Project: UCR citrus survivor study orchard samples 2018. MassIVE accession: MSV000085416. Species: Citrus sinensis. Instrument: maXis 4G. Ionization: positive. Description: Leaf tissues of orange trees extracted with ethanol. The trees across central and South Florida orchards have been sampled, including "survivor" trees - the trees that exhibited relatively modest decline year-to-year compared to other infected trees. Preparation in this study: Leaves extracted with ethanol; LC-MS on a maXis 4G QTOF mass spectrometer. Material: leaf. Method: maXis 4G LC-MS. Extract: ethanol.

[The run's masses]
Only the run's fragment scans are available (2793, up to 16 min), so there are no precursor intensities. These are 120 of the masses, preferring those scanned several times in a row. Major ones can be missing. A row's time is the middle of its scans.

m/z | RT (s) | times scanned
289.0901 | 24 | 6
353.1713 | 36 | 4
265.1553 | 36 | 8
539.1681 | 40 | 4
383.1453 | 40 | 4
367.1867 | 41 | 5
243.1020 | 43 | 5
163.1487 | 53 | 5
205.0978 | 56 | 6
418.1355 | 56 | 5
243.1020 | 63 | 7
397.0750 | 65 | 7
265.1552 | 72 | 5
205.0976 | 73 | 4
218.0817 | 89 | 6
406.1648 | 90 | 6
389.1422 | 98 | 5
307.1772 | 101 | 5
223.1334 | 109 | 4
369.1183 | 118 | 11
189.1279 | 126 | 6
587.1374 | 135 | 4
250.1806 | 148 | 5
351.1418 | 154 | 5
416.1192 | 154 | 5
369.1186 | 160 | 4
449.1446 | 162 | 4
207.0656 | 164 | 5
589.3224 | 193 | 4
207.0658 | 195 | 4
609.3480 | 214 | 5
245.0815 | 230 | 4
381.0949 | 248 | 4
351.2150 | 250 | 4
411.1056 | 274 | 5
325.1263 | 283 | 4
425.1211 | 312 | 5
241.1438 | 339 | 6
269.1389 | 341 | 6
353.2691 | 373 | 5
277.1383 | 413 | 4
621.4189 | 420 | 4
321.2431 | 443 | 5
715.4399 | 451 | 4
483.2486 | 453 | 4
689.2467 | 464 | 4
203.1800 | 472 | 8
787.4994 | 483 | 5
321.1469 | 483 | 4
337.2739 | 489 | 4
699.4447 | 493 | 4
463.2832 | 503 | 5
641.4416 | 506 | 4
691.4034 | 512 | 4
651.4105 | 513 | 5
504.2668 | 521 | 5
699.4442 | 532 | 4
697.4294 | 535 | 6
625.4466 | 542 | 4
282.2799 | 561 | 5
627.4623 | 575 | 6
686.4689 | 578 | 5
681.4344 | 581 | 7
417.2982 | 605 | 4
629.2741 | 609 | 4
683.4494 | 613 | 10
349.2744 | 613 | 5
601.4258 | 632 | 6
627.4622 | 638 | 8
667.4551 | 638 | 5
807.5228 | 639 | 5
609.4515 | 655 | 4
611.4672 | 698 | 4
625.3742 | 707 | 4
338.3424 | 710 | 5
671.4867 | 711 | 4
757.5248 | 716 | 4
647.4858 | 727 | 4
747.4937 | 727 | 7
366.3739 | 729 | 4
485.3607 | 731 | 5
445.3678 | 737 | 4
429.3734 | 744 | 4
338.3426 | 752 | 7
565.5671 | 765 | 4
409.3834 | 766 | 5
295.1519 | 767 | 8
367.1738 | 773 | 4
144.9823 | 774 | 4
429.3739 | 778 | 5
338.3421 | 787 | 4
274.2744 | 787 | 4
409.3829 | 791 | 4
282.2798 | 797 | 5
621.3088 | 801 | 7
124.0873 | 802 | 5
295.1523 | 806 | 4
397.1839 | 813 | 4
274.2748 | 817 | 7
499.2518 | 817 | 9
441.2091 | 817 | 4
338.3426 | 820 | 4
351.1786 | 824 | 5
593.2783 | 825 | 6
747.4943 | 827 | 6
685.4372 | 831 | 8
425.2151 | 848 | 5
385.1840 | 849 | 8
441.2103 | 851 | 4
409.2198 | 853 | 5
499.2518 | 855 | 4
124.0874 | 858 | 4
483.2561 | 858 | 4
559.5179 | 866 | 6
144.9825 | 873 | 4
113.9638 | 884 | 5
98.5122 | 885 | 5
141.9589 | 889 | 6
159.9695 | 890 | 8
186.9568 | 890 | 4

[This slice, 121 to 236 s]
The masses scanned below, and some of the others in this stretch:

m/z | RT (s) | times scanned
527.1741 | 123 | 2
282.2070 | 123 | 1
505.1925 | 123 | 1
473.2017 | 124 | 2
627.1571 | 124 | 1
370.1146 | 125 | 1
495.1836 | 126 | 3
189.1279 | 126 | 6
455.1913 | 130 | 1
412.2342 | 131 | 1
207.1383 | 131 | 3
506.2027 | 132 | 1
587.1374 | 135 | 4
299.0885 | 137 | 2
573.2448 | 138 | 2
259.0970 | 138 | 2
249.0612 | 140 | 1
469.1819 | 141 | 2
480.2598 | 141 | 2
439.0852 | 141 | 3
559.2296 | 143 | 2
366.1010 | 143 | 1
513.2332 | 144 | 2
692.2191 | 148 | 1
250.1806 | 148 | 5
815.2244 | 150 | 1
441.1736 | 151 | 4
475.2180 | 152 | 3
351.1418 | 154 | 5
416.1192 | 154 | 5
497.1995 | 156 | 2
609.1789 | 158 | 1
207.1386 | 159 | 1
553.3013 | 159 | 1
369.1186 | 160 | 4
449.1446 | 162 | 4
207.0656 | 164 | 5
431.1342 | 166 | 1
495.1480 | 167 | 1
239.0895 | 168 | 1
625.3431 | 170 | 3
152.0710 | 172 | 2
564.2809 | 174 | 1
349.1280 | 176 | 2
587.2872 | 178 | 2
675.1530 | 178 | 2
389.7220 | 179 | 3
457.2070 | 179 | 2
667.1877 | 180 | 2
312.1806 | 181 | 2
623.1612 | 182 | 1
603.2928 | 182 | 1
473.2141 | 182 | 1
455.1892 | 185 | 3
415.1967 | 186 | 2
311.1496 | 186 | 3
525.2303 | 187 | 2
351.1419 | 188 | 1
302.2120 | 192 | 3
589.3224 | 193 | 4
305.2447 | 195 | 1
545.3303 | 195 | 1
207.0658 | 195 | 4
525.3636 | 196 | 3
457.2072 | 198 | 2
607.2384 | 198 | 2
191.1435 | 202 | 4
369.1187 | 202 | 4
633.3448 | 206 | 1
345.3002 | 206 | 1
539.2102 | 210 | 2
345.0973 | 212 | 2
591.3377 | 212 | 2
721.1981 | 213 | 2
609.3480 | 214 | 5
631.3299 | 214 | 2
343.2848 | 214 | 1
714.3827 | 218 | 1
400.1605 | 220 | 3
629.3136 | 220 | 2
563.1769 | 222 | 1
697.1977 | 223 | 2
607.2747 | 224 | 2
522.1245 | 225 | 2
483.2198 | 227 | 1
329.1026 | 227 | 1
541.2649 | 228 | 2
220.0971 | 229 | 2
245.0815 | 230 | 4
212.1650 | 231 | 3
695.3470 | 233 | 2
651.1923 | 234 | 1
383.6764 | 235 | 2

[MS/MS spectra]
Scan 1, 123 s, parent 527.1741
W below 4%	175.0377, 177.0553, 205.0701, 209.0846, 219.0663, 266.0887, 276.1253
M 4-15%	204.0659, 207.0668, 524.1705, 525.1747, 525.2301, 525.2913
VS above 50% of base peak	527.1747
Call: The ion is C22H32NaO13+. Another ion of the same compound would help confirm this.

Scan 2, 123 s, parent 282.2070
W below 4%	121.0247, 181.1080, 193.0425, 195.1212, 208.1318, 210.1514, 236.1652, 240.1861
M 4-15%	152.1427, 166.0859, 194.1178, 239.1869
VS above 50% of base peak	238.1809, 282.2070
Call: Tentative composition C16H28NO3+.
Peak assignments:
  152.1427 C10H18N+
  166.0859 C9H12NO2+
  194.1178 C11H16NO2+
  238.1809 C14H24NO2+
  282.2070 precursor

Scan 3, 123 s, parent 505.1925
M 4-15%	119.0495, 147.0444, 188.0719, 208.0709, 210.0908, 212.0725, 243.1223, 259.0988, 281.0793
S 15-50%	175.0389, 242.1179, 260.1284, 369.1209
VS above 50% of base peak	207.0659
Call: [M+H]+ of C22H32O13; a weak lead is COc1cc(C=CC(=O)OCC2OC(OCC(O)C(C)(O)CO)C(O)C(O)C2O)cc(OC)c1O or something close to it. Likely class: Fatty Acyls.
Peak assignments:
  119.0495 C8H7O+
  147.0444 C9H7O2+
  175.0389 C10H7O3+
  207.0659 C11H11O4+
Ranked candidates for C22H32O13 [M+H]+:
  COc1cc(C=CC(=O)OCC2OC(OCC(O)C(C)(O)CO)C(O)C(O)C2O)cc(OC)c1O, p=0.26
  COc1cc(C=CC(=O)OCC2OC(OCC(C)(O)C(O)CO)C(O)C(O)C2O)cc(OC)c1O, p=0.09
  none of these, p=0.65

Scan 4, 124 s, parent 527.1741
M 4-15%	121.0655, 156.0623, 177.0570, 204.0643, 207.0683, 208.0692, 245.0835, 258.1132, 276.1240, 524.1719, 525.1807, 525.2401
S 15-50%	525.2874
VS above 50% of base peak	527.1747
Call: Comes out with scan 3, and together they fit one molecule, C22H32O13, as [M+H]+ there and [M+Na]+ here. From this scan alone: Fragments with one fitting formula: 121.0655 C8H9O+. No confident formula. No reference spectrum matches.

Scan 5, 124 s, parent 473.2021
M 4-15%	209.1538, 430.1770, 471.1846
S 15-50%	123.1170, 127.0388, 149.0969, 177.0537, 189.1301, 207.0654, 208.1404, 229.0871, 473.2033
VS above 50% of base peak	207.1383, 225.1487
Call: C22H33O11+; most likely C22H32O11 as [M+H]+. No structure assigned.
Peak assignments:
  123.1170 C9H15+
  127.0388 C6H7O3+
  149.0969 C10H13O+
  207.0654 C11H11O4+
  207.1383 C13H19O2+
  209.1538 C13H21O2+
  225.1487 C13H21O3+
  473.2033 precursor

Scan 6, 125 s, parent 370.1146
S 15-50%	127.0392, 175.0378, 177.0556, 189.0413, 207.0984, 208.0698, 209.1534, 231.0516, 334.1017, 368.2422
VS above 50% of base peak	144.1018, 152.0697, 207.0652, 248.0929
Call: Fragments with one fitting formula: 144.1018 C7H14NO2+, 127.0392 C6H7O3+. No confident formula. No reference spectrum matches.

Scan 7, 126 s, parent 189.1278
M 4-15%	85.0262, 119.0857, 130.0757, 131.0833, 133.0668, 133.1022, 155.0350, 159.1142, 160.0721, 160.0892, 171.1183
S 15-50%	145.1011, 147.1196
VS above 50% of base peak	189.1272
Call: Tentative composition C13H17O+.

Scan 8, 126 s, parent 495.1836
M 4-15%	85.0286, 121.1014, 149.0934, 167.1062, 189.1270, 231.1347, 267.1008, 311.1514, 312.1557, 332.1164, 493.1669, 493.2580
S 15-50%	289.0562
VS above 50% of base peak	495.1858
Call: Appears at about the same time as scan 5, and the two masses fit one molecule, C22H32O11, as [M+H]+ there and [M+Na]+ here. That would make the ion C22H32NaO11+.

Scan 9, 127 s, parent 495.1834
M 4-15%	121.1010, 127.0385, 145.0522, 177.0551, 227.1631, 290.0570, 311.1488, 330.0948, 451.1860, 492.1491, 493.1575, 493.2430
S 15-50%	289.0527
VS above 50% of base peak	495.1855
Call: Elutes with scan 5, and the two masses fit one molecule, C22H32O11, as [M+H]+ there and [M+Na]+ here. That would make the ion C22H32NaO11+.

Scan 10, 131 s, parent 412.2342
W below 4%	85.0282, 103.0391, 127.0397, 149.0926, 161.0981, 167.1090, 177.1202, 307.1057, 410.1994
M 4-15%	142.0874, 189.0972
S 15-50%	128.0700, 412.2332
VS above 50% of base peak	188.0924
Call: Tentative composition C21H34NO7+. This scan alone may not settle the call.
Peak assignments:
  128.0700 C6H10NO2+
  188.0924 C8H14NO4+
  412.2332 precursor
Ranked candidates for C21H33NO7 [M+H]+:
  C=C(CC(=O)OCCCCCCCC)C(=O)OC(C)C(=O)N1CCCC1C(=O)O, p=0.10
  C=C(CC(=O)OCCCCCCCC)C(=O)OC(C)C(=O)OC(=O)C1CCCN1, p=0.03
  none of these, p=0.87

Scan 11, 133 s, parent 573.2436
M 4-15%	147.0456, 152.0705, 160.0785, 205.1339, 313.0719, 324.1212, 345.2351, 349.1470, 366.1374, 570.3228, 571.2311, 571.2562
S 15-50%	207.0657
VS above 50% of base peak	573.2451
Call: Tentative composition C29H37N2O10+. This scan alone may not settle the call.
Peak assignments:
  152.0705 C8H10NO2+
  205.1339 C12H17N2O+
  207.0657 C11H11O4+
  313.0719 C17H13O6+
  324.1212 C16H20O7+•
  573.2451 precursor

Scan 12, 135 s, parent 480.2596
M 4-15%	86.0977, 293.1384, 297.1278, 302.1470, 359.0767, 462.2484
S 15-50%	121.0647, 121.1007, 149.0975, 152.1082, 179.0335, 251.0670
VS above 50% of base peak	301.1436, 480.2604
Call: C25H38NO8+; most likely C25H37NO8 as [M+H]+. No structure assigned. This scan alone may not settle the call.
Peak assignments:
  121.0647 C8H9O+
  121.1007 C9H13+
  179.0335 C9H7O4+
  293.1384 C16H21O5+
  301.1436 C18H21O4+
  462.2484 C25H36NO7+
  480.2604 precursor

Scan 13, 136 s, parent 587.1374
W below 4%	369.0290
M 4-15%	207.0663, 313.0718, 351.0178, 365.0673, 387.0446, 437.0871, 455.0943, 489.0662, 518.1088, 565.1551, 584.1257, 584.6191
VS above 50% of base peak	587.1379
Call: The ion is C26H28NaO14+.
Peak assignments:
  313.0718 C17H13O6+
  351.0178 C9H12NaO13+
  365.0673 C20H13O7+
  437.0871 C23H17O9+
  455.0943 C21H20NaO10+
  587.1379 precursor

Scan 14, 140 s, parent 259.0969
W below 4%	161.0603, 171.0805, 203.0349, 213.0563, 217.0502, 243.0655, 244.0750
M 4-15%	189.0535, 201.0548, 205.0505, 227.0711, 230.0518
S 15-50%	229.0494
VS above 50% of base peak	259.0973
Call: The ion is C15H15O4+. Likely class: Coumarins and derivatives.
Peak assignments:
  161.0603 C10H9O2+
  171.0805 C12H11O+
  201.0548 C12H9O3+
  203.0349 C11H7O4+
  205.0505 C11H9O4+
  217.0502 C12H9O4+
  227.0711 C14H11O3+
  229.0494 C13H9O4+
  243.0655 C14H11O4+
  259.0973 precursor

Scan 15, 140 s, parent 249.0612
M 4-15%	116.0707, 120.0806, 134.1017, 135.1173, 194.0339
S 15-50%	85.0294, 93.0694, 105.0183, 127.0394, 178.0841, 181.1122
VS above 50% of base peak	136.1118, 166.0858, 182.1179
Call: Fragments with one fitting formula: 127.0394 C6H7O3+, 105.0183 C3H5O4+, 93.0694 C7H9+. No confident formula. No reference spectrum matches.

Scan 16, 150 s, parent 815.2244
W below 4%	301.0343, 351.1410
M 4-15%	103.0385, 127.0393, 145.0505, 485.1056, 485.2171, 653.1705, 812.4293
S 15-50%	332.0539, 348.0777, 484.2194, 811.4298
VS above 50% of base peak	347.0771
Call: [M+H]+ of C35H42O22; a weak lead is COc1cc(-c2oc3c(OC)c(O)cc(O)c3c(=O)c2OC2OC(COC(=O)CC(C)(O)CC(=O)OC3OC(CO)C(O)C(O)C3O)C(O)C(O)C2O)ccc1O or something close to it.
Peak assignments:
  103.0385 C4H7O3+
  127.0393 C6H7O3+
  145.0505 C6H9O4+
  332.0539 C16H12O8+•
  347.0771 C17H15O8+
  485.2171 C27H33O8+
  653.1705 C29H33O17+

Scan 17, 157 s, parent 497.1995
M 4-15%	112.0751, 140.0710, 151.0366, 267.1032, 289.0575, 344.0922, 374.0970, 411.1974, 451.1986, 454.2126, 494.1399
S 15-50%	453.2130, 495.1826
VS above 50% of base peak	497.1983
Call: Tentative composition C22H34NaO11+. This scan alone may not settle the call.

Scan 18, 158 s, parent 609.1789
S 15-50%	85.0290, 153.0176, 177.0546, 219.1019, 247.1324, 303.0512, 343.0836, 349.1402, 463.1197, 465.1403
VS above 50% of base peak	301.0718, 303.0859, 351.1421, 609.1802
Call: Neutral losses: C6H10O4 to 463.1197. Fragments with one fitting formula: 85.0290 C4H5O2+. No confident formula. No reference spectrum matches.

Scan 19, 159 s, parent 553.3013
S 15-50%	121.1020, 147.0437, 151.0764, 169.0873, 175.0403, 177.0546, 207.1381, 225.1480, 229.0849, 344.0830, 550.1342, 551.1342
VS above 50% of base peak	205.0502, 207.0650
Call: Tentative composition C29H45O10+. This scan alone may not settle the call.

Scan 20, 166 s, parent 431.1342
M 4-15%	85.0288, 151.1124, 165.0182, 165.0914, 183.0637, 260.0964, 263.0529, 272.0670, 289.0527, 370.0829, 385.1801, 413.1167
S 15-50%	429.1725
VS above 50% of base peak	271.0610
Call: Tentative composition C22H23O9+.
Peak assignments:
  85.0288 C4H5O2+
  151.1124 C10H15O+
  165.0182 C8H5O4+
  165.0914 C10H13O2+
  271.0610 C15H11O5+

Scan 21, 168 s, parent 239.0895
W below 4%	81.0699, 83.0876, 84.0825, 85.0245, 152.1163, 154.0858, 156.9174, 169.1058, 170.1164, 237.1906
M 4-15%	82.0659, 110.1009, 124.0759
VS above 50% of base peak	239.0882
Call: Fragments with one fitting formula: 81.0699 C6H9+. No confident formula. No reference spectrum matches.

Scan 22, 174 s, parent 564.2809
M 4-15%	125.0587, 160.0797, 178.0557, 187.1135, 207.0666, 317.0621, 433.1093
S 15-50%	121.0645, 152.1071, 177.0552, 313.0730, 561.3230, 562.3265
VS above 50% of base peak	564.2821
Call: Fragments with one fitting formula: 152.1071 C9H14NO+. No confident formula. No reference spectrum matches.

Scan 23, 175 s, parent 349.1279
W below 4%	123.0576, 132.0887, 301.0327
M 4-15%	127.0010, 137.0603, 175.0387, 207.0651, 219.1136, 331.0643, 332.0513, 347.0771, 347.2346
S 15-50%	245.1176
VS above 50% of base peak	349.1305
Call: Fragments with one fitting formula: 137.0603 C8H9O2+. No confident formula. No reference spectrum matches.

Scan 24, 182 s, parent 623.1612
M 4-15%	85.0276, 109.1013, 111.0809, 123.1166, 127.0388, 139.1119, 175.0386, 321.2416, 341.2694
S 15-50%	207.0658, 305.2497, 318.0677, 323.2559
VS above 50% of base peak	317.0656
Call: C28H31O16+; most likely C28H30O16 as [M+H]+. No structure assigned.
Peak assignments:
  85.0276 C4H5O2+
  109.1013 C8H13+
  111.0809 C7H11O+
  123.1166 C9H15+
  127.0388 C6H7O3+
  139.1119 C9H15O+
  175.0386 C10H7O3+
  207.0658 C11H11O4+
  317.0656 C16H13O7+

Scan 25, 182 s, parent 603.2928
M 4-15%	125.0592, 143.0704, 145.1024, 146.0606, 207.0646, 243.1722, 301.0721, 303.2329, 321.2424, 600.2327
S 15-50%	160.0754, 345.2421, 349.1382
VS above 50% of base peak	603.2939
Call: Fragments with one fitting formula: 143.0704 C7H11O3+. No confident formula. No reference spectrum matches.

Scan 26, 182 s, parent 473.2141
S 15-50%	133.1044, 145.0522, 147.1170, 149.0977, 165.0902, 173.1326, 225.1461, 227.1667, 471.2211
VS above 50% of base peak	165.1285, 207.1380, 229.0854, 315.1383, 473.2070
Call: Fragments with one fitting formula: 173.1326 C13H17+, 147.1170 C11H15+. No confident formula. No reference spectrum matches.

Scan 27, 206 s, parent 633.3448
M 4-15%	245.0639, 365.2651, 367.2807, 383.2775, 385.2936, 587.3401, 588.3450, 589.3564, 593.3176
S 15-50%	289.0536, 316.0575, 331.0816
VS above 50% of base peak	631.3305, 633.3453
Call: Neutral losses: CO2 to 589.3564, CH2O2 to 587.3401. No confident formula. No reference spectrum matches.

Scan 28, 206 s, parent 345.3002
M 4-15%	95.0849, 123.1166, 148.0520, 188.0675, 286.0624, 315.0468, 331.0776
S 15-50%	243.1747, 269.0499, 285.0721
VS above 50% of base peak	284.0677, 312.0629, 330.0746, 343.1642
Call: Fragments with one fitting formula: 123.1166 C9H15+, 95.0849 C7H11+. No confident formula. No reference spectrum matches.

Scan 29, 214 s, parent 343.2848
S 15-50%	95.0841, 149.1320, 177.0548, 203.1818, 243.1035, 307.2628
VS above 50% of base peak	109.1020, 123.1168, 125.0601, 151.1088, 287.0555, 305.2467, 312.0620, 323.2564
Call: Tentative composition C20H39O4+. Some main peaks are unassigned, so the spectrum may be mixed.

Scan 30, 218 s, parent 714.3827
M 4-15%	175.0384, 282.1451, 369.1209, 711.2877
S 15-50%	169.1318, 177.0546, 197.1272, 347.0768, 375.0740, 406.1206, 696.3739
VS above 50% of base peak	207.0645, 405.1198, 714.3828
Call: Tentative composition C35H52N7O9+. This scan alone may not settle the call.
Peak assignments:
  175.0384 C10H7O3+
  177.0546 C10H9O3+
  197.1272 C8H15N5O+•
  207.0645 C11H11O4+
  282.1451 C13H20N3O4+
  405.1198 C20H21O9+
  696.3739 C35H50N7O8+
  714.3828 precursor
Ranked candidates for C35H51N7O9 [M+H]+:
  CC(C)C1NC(=O)C2CCCN2C(=O)C(C(C)C)NC(=O)C2CCCN2C(=O)C(C(C)O)NC(=O)CNC(=O)C(Cc2ccc(O)cc2)NC1=O (in silico), p=0.11
  none of these, p=0.89

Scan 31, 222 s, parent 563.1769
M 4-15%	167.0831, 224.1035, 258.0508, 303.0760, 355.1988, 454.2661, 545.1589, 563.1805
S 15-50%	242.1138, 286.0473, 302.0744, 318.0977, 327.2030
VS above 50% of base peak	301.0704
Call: C27H31O13+; most likely C27H30O13 as [M+H]+. No structure assigned.
Peak assignments:
  286.0473 C15H10O6+•
  301.0704 C16H13O6+
  563.1805 precursor

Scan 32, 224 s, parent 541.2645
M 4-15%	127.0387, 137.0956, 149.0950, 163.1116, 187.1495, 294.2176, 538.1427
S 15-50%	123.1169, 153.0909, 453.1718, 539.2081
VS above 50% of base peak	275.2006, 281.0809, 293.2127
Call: The ion is C27H41O11+. This scan alone may not settle the call.
Peak assignments:
  123.1169 C9H15+
  127.0387 C6H7O3+
  137.0956 C9H13O+
  153.0909 C9H13O2+
  163.1116 C11H15O+
  275.2006 C18H27O2+
  281.0809 C17H13O4+

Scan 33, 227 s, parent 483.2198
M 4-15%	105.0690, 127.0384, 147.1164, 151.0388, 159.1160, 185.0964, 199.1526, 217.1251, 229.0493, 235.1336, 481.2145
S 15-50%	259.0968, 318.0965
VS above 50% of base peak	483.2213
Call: Fragments with one fitting formula: 147.1164 C11H15+. No confident formula. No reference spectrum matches.

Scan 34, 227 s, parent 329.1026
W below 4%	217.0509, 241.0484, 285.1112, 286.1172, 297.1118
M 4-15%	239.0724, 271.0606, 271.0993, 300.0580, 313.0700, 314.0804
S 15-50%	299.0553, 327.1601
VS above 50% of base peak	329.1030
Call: Tentative composition C18H17O6+. This scan alone may not settle the call.

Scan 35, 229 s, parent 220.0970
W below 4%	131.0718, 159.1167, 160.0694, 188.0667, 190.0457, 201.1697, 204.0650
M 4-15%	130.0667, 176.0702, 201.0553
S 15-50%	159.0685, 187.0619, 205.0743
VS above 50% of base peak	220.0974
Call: The ion is C12H14NO3+. This scan alone may not settle the call.
Peak assignments:
  159.0685 C10H9NO+•
  176.0702 C10H10NO2+
  204.0650 C11H10NO3+
  205.0743 C11H11NO3+•
  220.0974 precursor

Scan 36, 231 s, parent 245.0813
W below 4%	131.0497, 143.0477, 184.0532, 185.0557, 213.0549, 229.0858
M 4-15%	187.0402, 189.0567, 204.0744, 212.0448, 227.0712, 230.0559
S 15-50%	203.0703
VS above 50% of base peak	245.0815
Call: C14H13O4+; most likely C14H12O4 as [M+H]+. No structure assigned. This scan alone may not settle the call.
Peak assignments:
  131.0497 C9H7O+
  203.0703 C12H11O3+
  213.0549 C13H9O3+
  227.0712 C14H11O3+
  245.0815 precursor

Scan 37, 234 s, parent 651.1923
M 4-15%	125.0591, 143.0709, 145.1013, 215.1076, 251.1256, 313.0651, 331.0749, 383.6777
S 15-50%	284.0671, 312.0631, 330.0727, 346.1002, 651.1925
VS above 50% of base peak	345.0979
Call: C30H35O16+; most likely C30H34O16 as [M+H]+. No structure assigned.
Peak assignments:
  125.0591 C7H9O2+
  143.0709 C7H11O3+
  145.1013 C11H13+
  215.1076 C14H15O2+
  284.0671 C16H12O5+•
  312.0631 C17H12O6+•
  330.0727 C17H14O7+•
  345.0979 C18H17O7+
  651.1925 precursor

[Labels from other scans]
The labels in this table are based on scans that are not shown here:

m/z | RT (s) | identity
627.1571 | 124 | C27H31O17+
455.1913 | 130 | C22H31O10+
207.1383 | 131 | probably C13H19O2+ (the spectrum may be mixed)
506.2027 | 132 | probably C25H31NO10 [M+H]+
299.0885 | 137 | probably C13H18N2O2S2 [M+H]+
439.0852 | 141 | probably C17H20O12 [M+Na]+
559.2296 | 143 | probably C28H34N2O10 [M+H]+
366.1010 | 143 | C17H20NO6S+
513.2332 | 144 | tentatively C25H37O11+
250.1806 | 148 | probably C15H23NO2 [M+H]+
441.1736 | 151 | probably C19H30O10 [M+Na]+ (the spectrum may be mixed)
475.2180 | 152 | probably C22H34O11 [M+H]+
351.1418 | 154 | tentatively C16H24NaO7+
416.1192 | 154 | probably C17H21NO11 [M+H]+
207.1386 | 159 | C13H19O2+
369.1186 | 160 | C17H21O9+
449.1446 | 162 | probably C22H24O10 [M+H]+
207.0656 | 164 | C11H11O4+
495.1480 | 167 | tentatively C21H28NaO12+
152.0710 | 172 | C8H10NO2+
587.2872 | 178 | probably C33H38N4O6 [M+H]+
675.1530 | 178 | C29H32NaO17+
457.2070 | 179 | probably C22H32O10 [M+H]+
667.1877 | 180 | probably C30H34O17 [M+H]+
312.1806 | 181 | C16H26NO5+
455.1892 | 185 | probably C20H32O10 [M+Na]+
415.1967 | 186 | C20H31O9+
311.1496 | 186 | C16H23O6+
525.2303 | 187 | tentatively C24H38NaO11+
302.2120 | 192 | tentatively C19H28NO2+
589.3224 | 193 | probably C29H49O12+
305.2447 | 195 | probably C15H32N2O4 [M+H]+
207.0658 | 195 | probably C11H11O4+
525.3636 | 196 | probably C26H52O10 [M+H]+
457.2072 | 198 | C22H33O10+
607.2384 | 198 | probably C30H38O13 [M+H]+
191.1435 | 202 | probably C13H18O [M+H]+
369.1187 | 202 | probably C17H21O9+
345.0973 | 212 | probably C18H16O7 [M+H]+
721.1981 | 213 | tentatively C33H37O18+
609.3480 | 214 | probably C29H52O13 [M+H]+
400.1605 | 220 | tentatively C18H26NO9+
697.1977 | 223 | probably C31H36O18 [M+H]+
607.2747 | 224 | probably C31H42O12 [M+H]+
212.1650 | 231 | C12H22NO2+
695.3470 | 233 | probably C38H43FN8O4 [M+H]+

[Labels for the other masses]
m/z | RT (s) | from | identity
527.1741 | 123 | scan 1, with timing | probably [M+Na]+ of the molecule that gives 505.1925 (C22H32O13)
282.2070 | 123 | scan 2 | tentatively C16H28NO3+
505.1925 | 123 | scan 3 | tentatively COc1cc(C=CC(=O)OCC2OC(OCC(O)C(C)(O)CO)C(O)C(O)C2O)cc(OC)c1O or an isomer, C22H32O13 [M+H]+
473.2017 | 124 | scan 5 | probably C22H32O11 [M+H]+
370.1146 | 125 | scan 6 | unknown
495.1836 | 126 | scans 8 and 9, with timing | probably [M+Na]+ of the molecule that gives 473.2017 (C22H32O11)
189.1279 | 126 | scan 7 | tentatively C13H17O+
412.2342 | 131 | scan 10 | tentatively C21H34NO7+
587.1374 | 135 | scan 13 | C26H28NaO14+
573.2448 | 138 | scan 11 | tentatively C29H37N2O10+
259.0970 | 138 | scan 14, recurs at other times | C15H15O4+ (perhaps background, or a peak's tail)
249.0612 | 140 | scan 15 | unknown
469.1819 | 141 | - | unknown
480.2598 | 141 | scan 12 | probably C25H37NO8 [M+H]+
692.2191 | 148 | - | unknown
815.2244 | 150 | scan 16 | tentatively COc1cc(-c2oc3c(OC)c(O)cc(O)c3c(=O)c2OC2OC(COC(=O)CC(C)(O)CC(=O)OC3OC(CO)C(O)C(O)C3O)C(O)C(O)C2O)ccc1O or an isomer, C35H42O22 [M+H]+
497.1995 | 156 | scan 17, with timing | probably [M+Na]+ of the molecule that gives 475.2180 (C22H34O11)
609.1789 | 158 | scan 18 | unknown
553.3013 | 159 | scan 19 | tentatively C29H45O10+
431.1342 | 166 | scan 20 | tentatively C22H23O9+
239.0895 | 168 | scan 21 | unknown
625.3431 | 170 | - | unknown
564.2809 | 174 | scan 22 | unknown
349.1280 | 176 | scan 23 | unknown
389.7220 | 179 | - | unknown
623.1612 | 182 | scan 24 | probably C28H30O16 [M+H]+
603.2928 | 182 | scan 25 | unknown
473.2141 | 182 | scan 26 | unknown
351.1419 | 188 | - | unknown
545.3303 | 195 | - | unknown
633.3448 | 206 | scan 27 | unknown
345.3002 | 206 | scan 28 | unknown
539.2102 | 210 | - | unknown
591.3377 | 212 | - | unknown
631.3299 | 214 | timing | probably [M+Na]+ of the molecule that gives 609.3480 (C29H52O13)
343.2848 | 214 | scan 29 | tentatively C20H39O4+ (the spectrum may be mixed)
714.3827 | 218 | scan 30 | tentatively C35H52N7O9+
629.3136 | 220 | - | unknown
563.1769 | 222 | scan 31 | probably C27H30O13 [M+H]+
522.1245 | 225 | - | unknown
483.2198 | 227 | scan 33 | unknown
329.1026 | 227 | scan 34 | tentatively C18H17O6+
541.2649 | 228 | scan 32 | probably C27H41O11+
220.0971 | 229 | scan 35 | probably C12H14NO3+
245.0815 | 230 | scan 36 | probably C14H12O4 [M+H]+
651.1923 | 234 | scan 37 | probably C30H34O16 [M+H]+
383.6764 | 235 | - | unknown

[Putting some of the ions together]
- At 123 s, 2 masses probably come from one molecule, tentatively COc1cc(C=CC(=O)OCC2OC(OCC(O)C(C)(O)CO)C(O)C(O)C2O)cc(OC)c1O or an isomer (C22H32O13): 505.1925 [M+H]+ and 527.1741 [M+Na]+.
- At 124 s, 2 masses probably come from one molecule, C22H32O11: 473.2017 [M+H]+ and 495.1836 [M+Na]+.
- At 152 s, 2 masses probably come from one molecule, C22H34O11: 475.2180 [M+H]+ and 497.1995 [M+Na]+.
- At 214 s, 2 masses probably come from one molecule, C29H52O13: 609.3480 [M+H]+ and 631.3299 [M+Na]+.